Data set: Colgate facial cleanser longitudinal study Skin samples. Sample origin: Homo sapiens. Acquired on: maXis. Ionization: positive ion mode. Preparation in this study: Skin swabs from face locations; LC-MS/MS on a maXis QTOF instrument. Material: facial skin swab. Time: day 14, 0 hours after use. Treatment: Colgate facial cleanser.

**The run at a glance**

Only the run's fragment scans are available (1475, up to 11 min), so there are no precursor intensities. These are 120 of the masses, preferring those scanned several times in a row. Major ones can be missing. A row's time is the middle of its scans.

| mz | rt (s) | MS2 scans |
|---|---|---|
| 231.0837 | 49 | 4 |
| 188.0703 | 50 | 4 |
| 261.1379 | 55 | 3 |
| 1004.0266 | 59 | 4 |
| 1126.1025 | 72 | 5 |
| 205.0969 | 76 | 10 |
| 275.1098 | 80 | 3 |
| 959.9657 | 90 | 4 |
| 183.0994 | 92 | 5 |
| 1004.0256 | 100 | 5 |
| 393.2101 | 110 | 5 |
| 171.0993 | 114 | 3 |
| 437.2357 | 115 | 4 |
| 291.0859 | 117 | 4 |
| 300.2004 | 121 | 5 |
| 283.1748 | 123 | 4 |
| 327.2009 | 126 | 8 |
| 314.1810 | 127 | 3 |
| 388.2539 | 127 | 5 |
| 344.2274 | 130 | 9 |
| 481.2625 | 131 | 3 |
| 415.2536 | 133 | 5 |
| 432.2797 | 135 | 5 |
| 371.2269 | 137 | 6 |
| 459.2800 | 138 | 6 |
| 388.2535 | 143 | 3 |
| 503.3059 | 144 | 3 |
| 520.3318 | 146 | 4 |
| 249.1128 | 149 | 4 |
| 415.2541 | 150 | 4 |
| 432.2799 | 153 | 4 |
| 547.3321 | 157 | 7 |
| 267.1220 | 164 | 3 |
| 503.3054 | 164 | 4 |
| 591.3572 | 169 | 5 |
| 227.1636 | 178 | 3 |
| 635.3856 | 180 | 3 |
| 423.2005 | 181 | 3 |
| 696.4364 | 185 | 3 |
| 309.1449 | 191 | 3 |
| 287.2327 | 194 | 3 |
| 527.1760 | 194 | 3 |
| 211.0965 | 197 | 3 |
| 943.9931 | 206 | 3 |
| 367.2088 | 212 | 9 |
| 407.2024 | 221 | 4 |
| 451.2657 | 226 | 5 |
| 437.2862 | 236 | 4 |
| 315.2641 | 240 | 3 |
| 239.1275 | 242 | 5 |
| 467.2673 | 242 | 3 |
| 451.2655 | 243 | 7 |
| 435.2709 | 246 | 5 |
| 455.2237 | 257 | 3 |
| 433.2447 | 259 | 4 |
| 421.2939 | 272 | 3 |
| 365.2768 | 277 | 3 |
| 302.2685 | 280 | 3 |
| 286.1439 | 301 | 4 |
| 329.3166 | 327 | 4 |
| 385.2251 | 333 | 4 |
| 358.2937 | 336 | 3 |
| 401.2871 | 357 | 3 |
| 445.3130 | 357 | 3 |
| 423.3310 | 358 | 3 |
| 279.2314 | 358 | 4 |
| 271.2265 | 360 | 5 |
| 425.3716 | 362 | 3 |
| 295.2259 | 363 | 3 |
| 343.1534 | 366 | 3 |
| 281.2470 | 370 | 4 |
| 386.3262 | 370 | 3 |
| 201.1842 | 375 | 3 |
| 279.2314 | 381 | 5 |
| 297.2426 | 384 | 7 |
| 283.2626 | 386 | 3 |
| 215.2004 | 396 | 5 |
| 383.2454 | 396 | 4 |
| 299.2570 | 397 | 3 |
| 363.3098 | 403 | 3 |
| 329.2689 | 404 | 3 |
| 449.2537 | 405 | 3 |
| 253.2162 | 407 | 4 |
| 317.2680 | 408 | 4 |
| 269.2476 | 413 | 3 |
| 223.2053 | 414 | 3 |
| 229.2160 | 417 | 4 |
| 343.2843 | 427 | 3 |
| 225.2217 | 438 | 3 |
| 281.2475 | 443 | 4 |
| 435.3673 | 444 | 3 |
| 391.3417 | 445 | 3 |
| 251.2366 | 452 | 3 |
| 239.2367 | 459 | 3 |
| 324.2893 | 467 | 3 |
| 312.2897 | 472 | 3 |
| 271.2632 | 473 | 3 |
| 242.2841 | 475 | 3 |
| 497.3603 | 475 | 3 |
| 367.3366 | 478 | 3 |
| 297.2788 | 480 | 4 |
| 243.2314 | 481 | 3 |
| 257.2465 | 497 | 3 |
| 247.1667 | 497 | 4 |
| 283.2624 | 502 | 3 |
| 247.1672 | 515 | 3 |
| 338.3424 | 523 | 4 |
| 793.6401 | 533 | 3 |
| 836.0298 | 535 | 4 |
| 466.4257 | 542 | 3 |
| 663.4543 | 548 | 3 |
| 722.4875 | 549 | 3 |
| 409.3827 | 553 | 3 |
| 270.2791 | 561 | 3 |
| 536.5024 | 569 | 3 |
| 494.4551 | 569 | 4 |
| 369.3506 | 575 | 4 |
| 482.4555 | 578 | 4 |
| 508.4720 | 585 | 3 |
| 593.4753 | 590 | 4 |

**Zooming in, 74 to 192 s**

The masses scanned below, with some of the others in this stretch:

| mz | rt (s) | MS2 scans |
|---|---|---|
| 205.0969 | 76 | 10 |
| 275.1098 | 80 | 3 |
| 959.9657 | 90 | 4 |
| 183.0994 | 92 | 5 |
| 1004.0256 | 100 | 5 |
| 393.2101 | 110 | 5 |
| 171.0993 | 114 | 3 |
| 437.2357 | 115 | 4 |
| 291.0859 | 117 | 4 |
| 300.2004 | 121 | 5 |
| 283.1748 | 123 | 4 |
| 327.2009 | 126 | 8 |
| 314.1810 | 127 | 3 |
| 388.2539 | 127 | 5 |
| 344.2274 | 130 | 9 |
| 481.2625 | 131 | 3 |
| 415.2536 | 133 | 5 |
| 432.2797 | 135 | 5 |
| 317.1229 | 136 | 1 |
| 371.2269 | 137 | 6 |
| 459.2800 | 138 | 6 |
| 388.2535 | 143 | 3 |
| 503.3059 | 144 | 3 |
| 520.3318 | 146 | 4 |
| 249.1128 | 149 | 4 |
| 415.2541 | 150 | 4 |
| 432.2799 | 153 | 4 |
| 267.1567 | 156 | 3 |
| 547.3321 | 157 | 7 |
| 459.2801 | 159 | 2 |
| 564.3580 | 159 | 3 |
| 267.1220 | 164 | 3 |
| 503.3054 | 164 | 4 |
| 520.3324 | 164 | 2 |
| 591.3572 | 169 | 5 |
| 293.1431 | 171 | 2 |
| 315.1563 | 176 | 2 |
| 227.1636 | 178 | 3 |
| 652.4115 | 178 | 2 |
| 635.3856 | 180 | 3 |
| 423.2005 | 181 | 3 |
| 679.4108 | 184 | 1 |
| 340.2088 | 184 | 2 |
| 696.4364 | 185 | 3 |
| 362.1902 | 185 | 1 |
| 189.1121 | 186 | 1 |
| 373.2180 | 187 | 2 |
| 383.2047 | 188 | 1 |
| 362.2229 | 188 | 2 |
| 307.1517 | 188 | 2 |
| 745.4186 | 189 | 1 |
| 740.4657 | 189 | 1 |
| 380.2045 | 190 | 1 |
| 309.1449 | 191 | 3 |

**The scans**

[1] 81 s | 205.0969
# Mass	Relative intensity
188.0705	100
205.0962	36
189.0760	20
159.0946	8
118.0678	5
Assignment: [M+H]+, C11H12N2O2, NC(Cc1c[nH]c2ccccc12)C(=O)O, Tryptophan [level 2] The isomer O=C(O)CNCc1c[nH]c2ccccc12 fits about as well.
Assigned peaks:
- 188.0705 C11H10NO2+ loss of NH3
- 205.0962 precursor

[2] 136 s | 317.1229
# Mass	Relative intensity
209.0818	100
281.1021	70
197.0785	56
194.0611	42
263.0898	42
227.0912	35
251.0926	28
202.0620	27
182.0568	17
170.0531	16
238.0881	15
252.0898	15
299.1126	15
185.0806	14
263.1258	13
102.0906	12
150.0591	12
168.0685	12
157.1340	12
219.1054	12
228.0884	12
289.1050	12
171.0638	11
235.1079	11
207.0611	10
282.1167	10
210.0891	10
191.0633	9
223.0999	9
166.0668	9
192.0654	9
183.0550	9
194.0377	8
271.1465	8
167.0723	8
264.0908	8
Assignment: Composition C14H21O8+; not identified further. Possibly formed in the source.
Assigned peaks:
- 171.0638 C8H11O4+
- 185.0806 C9H13O4+
- 209.0818 C11H13O4+
- 227.0912 C11H15O5+ loss of C3H6O3
- 251.0926 C13H15O5+
- 263.0898 C14H15O5+ loss of 3 H2O
- 281.1021 C14H17O6+ loss of 2 H2O
- 299.1126 C14H19O7+ loss of H2O

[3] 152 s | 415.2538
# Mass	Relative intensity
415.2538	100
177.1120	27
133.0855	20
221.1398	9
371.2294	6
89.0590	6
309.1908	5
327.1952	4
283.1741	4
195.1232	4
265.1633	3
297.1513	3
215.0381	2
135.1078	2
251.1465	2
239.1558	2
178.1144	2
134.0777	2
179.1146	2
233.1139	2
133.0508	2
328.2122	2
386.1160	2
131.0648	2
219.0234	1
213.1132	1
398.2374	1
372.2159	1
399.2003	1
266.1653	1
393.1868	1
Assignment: Level 3: C18H38O10 | [M+H]+ | Nonaethylene glycol or isomer | OCCOCCOCCOCCOCCOCCOCCOCCOCCO.
Assigned peaks:
- 89.0590 C4H9O2+
- 133.0855 C6H13O3+
- 177.1120 C8H17O4+
- 195.1232 C8H19O5+
- 221.1398 C10H21O5+
- 265.1633 C12H25O6+
- 283.1741 C12H27O7+
- 309.1908 C14H29O7+
- 371.2294 C16H35O9+ loss of C2H4O
- 415.2538 precursor

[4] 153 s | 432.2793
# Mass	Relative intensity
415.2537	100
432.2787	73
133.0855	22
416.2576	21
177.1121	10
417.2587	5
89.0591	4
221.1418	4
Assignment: Elutes with scan 3, and together they fit one molecule, C18H38O10, as [M+H]+ there and [M+NH4]+ here. [M+NH4]+ of C18H38O10, probably Nonaethylene glycol, OCCOCCOCCOCCOCCOCCOCCOCCOCCO.
Assigned peaks:
- 89.0591 C4H9O2+
- 133.0855 C6H13O3+
- 177.1121 C8H17O4+
- 415.2537 C18H39O10+ loss of NH3
- 432.2787 precursor
Chance of each structure for C18H38O10 [M+NH4]+:
- 87% Nonaethylene glycol, OCCOCCOCCOCCOCCOCCOCCOCCOCCO
- 13% something else

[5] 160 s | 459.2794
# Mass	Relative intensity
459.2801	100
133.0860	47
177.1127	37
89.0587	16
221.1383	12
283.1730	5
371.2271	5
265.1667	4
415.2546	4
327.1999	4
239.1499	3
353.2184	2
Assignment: [M+H]+ of decaethylene glycol (C20H42O11); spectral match. OCCOCCOCCOCCOCCOCCOCCOCCOCCOCCO.
Assigned peaks:
- 89.0587 C4H9O2+
- 133.0860 C6H13O3+
- 177.1127 C8H17O4+
- 221.1383 C10H21O5+
- 239.1499 C10H23O6+
- 283.1730 C12H27O7+
- 327.1999 C14H31O8+
- 353.2184 C16H33O8+
- 371.2271 C16H35O9+ loss of C4H8O2
- 415.2546 C18H39O10+ loss of C2H4O
- 459.2801 precursor

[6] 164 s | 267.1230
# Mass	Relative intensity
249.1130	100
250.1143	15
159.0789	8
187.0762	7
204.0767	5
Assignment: Ion C14H19O5+, likely [M+H]+ of C14H18O5; structure open.
Assigned peaks:
- 159.0789 C11H11O+
- 187.0762 C12H11O2+
- 249.1130 C14H17O4+ loss of H2O

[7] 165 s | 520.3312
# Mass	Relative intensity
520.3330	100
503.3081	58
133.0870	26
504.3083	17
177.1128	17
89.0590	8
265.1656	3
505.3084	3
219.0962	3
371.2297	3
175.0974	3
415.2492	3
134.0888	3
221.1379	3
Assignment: [M+NH4]+ of C22H46O12, probably undecaethylene glycol, OCCOCCOCCOCCOCCOCCOCCOCCOCCOCCOCCO. Class: Organooxygen compounds.
Assigned peaks:
- 89.0590 C4H9O2+
- 133.0870 C6H13O3+
- 175.0974 C8H15O4+
- 177.1128 C8H17O4+
- 221.1379 C10H21O5+
- 265.1656 C12H25O6+
- 503.3081 C22H47O12+ loss of NH3
- 520.3330 precursor
Chance of each structure for C22H46O12 [M+NH4]+:
- 84% undecaethylene glycol, OCCOCCOCCOCCOCCOCCOCCOCCOCCOCCOCCO
- 16% something else

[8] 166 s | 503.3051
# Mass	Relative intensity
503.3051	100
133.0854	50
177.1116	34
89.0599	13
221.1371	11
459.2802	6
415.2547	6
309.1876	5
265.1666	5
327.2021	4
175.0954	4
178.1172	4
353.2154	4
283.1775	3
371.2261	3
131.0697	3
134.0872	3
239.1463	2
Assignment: Elutes with scan 7, and together they fit one molecule, C22H46O12, as [M+NH4]+ there and [M+H]+ here. C22H46O12, [M+H]+: undecaethylene glycol or an isomer (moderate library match). OCCOCCOCCOCCOCCOCCOCCOCCOCCOCCOCCO.
Assigned peaks:
- 89.0599 C4H9O2+
- 131.0697 C6H11O3+
- 133.0854 C6H13O3+
- 175.0954 C8H15O4+
- 177.1116 C8H17O4+
- 221.1371 C10H21O5+
- 327.2021 C14H31O8+
- 503.3051 precursor

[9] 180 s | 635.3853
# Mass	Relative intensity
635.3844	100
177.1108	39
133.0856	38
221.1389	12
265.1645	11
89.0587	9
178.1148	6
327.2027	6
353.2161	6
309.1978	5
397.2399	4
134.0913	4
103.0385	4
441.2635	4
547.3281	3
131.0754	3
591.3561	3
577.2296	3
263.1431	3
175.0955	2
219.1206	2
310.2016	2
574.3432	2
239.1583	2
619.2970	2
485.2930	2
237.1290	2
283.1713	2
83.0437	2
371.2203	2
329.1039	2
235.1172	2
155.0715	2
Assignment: Composition C28H59O15+; not identified further. Class: Organooxygen compounds.
Assigned peaks:
- 89.0587 C4H9O2+
- 103.0385 C4H7O3+
- 133.0856 C6H13O3+
- 175.0955 C8H15O4+
- 177.1108 C8H17O4+
- 219.1206 C10H19O5+
- 221.1389 C10H21O5+
- 235.1172 C10H19O6+
- 237.1290 C17H17O+
- 263.1431 C19H19O+
- 265.1645 C12H25O6+
- 327.2027 C14H31O8+
- 353.2161 C16H33O8+
- 397.2399 C18H37O9+
- 485.2930 C22H45O11+
- 547.3281 C24H51O13+ loss of C4H8O2
- 591.3561 C26H55O14+ loss of C2H4O
- 635.3844 precursor

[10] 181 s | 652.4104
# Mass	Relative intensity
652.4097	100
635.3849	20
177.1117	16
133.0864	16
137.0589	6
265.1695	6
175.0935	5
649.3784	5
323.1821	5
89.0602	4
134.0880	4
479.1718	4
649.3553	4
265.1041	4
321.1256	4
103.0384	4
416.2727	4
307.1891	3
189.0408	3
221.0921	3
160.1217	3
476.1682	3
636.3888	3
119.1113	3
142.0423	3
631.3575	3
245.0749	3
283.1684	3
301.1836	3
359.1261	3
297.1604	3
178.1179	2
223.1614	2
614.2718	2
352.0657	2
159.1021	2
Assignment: [M+NH4]+ of C28H58O15, probably HO-PEG14-OH, OCCOCCOCCOCCOCCOCCOCCOCCOCCOCCOCCOCCOCCOCCO.
Assigned peaks:
- 89.0602 C4H9O2+
- 103.0384 C4H7O3+
- 133.0864 C6H13O3+
- 137.0589 C8H9O2+
- 159.1021 C8H15O3+
- 177.1117 C8H17O4+
- 283.1684 C19H23O2+
- 307.1891 C18H27O4+
- 323.1821 C18H27O5+
- 635.3849 C28H59O15+ loss of NH3
- 652.4097 precursor
Chance of each structure for C28H58O15 [M+NH4]+:
- 89% HO-PEG14-OH, OCCOCCOCCOCCOCCOCCOCCOCCOCCOCCOCCOCCOCCOCCO
- 11% something else

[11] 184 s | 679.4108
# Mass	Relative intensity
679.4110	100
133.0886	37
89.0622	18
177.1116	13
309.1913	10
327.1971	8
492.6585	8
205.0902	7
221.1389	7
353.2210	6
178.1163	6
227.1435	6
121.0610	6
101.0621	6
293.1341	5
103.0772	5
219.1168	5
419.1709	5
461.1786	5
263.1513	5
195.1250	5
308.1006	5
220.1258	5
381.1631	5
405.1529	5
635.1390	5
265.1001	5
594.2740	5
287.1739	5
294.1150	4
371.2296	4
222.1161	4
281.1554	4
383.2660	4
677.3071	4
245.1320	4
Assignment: Ion formula probably C30H63O16+. A better scan would help confirm this.

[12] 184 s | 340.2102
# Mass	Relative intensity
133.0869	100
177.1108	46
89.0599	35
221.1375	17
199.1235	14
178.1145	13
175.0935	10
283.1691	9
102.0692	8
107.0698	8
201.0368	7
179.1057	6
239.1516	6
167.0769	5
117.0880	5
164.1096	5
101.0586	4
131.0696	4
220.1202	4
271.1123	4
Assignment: Ion formula probably C18H30NO5+. A better scan would help confirm this.
Assigned peaks:
- 101.0586 C5H9O2+
- 107.0698 C4H11O3+
- 131.0696 C6H11O3+
- 179.1057 C11H15O2+

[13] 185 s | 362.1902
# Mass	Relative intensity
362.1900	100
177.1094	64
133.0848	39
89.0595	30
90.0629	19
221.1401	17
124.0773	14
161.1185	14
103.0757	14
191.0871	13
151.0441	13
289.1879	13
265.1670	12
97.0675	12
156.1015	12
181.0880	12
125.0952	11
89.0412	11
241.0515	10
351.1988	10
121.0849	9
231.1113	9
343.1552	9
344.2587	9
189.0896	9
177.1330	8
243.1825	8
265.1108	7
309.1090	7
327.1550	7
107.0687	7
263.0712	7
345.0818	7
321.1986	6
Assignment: Ion formula probably C18H29NNaO5+. Another ion of the same compound would help confirm this.

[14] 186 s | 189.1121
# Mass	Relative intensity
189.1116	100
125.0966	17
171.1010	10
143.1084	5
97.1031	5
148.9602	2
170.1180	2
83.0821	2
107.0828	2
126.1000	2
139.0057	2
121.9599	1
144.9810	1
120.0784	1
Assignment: [M+H]+ of C9H16O4; best candidate, uncertain: Azelaic acid, O=C(O)CCCCCCCC(=O)O. A better scan would help confirm this.
Assigned peaks:
- 125.0966 C8H13O+ loss of CH2O2 + H2O
- 171.1010 C9H15O3+ loss of H2O
- 189.1116 precursor
Chance of each structure for C9H16O4 [M+H]+:
- 64% Azelaic acid, O=C(O)CCCCCCCC(=O)O
- 36% something else

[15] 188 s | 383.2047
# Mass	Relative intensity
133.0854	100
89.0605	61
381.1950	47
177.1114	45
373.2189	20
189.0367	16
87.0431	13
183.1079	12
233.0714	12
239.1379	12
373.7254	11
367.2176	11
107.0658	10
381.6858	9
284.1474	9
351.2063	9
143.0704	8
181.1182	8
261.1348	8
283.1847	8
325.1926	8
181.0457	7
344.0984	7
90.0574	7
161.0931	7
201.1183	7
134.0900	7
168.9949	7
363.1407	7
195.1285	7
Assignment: Low-mass fragments fit 89.0605 C4H9O2+, 87.0431 C4H7O2+. Commonly read as 89.0605 (polyethylene glycol unit), though other structures fit.

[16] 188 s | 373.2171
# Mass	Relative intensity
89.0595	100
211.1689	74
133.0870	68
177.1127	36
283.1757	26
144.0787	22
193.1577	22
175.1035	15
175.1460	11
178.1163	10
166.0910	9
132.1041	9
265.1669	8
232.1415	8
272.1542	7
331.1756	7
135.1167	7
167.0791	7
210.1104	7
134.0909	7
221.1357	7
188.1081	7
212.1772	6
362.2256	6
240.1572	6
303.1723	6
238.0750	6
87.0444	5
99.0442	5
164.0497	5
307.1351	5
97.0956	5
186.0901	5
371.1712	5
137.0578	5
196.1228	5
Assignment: Low-mass fragments fit 135.1167 C10H15+, 89.0595 C4H9O2+, 87.0444 C4H7O2+. Commonly read as 89.0595 (polyethylene glycol unit), though other structures fit.

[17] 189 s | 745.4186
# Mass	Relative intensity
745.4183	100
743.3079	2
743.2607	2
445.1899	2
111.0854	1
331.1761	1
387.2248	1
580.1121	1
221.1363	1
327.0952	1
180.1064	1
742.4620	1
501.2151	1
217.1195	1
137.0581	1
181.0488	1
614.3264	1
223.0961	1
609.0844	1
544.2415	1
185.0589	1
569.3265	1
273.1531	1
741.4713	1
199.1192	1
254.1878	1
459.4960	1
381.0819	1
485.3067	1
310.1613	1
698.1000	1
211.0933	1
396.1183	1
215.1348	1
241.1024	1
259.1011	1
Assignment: Ion formula probably C32H66NaO17+. Another ion of the same compound would help confirm this.

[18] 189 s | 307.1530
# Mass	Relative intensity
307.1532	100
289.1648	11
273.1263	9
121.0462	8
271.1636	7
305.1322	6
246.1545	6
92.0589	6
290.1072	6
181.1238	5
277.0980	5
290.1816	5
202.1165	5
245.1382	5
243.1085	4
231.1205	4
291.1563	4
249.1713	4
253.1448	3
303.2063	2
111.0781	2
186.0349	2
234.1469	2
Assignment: Ion formula probably C15H24NaO5+. A better scan would help confirm this.

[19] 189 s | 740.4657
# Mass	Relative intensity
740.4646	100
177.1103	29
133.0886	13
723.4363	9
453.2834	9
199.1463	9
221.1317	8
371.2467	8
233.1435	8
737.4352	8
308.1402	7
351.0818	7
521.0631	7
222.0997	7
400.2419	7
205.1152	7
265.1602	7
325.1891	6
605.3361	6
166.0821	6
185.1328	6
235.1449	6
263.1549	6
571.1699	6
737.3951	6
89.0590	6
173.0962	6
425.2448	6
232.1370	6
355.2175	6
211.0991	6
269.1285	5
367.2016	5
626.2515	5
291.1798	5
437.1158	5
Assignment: Ion formula probably C32H70NO17+. A better scan would help confirm this.

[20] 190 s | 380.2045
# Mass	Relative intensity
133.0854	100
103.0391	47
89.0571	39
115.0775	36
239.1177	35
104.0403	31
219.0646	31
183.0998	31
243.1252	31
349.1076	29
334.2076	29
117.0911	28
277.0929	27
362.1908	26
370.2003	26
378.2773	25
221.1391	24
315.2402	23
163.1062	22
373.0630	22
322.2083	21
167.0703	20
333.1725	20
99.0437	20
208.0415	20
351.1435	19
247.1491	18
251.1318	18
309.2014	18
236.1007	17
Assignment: Ion formula probably C20H30NO6+. A better scan would help confirm this.

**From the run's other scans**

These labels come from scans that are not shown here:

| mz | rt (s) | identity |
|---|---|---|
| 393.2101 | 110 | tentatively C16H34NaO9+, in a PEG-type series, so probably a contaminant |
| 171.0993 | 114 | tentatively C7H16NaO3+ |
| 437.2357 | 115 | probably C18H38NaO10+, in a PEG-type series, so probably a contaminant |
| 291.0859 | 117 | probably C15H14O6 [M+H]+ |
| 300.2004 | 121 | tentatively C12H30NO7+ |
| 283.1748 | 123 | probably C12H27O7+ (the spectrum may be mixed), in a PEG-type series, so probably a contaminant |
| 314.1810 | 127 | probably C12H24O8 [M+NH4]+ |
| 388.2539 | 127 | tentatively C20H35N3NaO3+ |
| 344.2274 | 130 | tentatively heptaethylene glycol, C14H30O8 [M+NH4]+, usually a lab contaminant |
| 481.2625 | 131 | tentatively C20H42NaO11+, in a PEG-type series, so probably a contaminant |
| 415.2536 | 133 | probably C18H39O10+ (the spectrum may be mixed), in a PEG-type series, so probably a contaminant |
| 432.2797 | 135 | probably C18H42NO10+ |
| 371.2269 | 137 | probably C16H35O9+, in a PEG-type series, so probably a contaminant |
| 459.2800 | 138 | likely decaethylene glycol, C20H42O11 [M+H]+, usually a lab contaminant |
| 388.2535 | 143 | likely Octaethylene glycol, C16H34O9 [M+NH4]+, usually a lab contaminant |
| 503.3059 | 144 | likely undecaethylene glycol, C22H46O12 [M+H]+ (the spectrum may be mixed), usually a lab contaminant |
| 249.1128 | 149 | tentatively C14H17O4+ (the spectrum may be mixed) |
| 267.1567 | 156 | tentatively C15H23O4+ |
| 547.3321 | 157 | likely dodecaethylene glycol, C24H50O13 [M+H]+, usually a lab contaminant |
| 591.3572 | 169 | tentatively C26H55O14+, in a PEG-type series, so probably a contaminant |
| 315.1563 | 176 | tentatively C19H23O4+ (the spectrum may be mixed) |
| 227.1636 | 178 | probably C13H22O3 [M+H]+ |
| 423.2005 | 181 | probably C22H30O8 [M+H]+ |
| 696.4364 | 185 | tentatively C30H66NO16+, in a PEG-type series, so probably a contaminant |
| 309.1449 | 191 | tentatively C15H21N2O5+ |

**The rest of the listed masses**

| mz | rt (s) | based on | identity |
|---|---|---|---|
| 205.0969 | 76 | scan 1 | putatively Tryptophan or an isomer, C11H12N2O2 [M+H]+ |
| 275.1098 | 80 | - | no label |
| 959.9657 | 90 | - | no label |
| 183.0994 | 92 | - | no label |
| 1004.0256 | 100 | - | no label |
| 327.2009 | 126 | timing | probably [M+H]+ of the molecule that gives 344.2274 (tentatively heptaethylene glycol), usually a lab contaminant |
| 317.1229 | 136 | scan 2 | C14H21O8+ |
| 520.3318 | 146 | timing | probably [M+NH4]+ of the molecule that gives 503.3059 (likely undecaethylene glycol), usually a lab contaminant |
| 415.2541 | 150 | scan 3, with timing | probably [M+H]+ of the molecule that gives 432.2799 (likely Nonaethylene glycol), usually a lab contaminant |
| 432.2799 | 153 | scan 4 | likely Nonaethylene glycol, C18H38O10 [M+NH4]+, usually a lab contaminant |
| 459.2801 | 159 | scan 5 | putatively decaethylene glycol, C20H42O11 [M+H]+, usually a lab contaminant |
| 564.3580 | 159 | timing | probably [M+NH4]+ of the molecule that gives 547.3321 (likely dodecaethylene glycol), usually a lab contaminant |
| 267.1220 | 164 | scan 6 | probably C14H18O5 [M+H]+ |
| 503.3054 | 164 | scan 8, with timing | probably [M+H]+ of the molecule that gives 520.3324 (likely undecaethylene glycol), usually a lab contaminant |
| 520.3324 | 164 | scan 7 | likely undecaethylene glycol, C22H46O12 [M+NH4]+, usually a lab contaminant |
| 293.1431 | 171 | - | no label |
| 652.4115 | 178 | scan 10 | likely HO-PEG14-OH, C28H58O15 [M+NH4]+, usually a lab contaminant |
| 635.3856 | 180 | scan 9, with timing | probably [M+H]+ of the molecule that gives 652.4115 (likely HO-PEG14-OH), usually a lab contaminant |
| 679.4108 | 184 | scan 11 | tentatively C30H63O16+, in a PEG-type series, so probably a contaminant |
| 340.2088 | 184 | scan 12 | tentatively C18H30NO5+, in a PEG-type series, so probably a contaminant |
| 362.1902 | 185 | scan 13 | tentatively C18H29NNaO5+ |
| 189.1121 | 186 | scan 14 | tentatively Azelaic acid, C9H16O4 [M+H]+ |
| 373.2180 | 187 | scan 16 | no label |
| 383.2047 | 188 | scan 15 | no label |
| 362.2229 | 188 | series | probably an ethoxylated polymer, in a series 44.026 Da apart in neutral mass |
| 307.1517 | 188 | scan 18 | tentatively C15H24NaO5+ |
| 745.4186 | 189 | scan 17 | tentatively C32H66NaO17+ |
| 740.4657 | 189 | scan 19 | tentatively C32H70NO17+, in a PEG-type series, so probably a contaminant |
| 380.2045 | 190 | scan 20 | tentatively C20H30NO6+ |

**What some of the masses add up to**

- At 130 s, 2 masses probably come from one molecule, tentatively heptaethylene glycol (C14H30O8), usually a lab contaminant: 344.2274 [M+NH4]+ and 327.2009 [M+H]+.
- At 144 s, 2 masses probably come from one molecule, likely undecaethylene glycol (C22H46O12), usually a lab contaminant: 503.3059 [M+H]+ and 520.3318 [M+NH4]+.
- At 153 s, 2 masses probably come from one molecule, likely Nonaethylene glycol (C18H38O10), usually a lab contaminant: 432.2799 [M+NH4]+ and 415.2541 [M+H]+.
- At 157 s, 2 masses probably come from one molecule, likely dodecaethylene glycol (C24H50O13), usually a lab contaminant: 547.3321 [M+H]+ and 564.3580 [M+NH4]+.
- At 164 s, 2 masses probably come from one molecule, likely undecaethylene glycol (C22H46O12), usually a lab contaminant: 520.3324 [M+NH4]+ and 503.3054 [M+H]+.
- At 178 s, 2 masses probably come from one molecule, likely HO-PEG14-OH (C28H58O15), usually a lab contaminant: 652.4115 [M+NH4]+ and 635.3856 [M+H]+.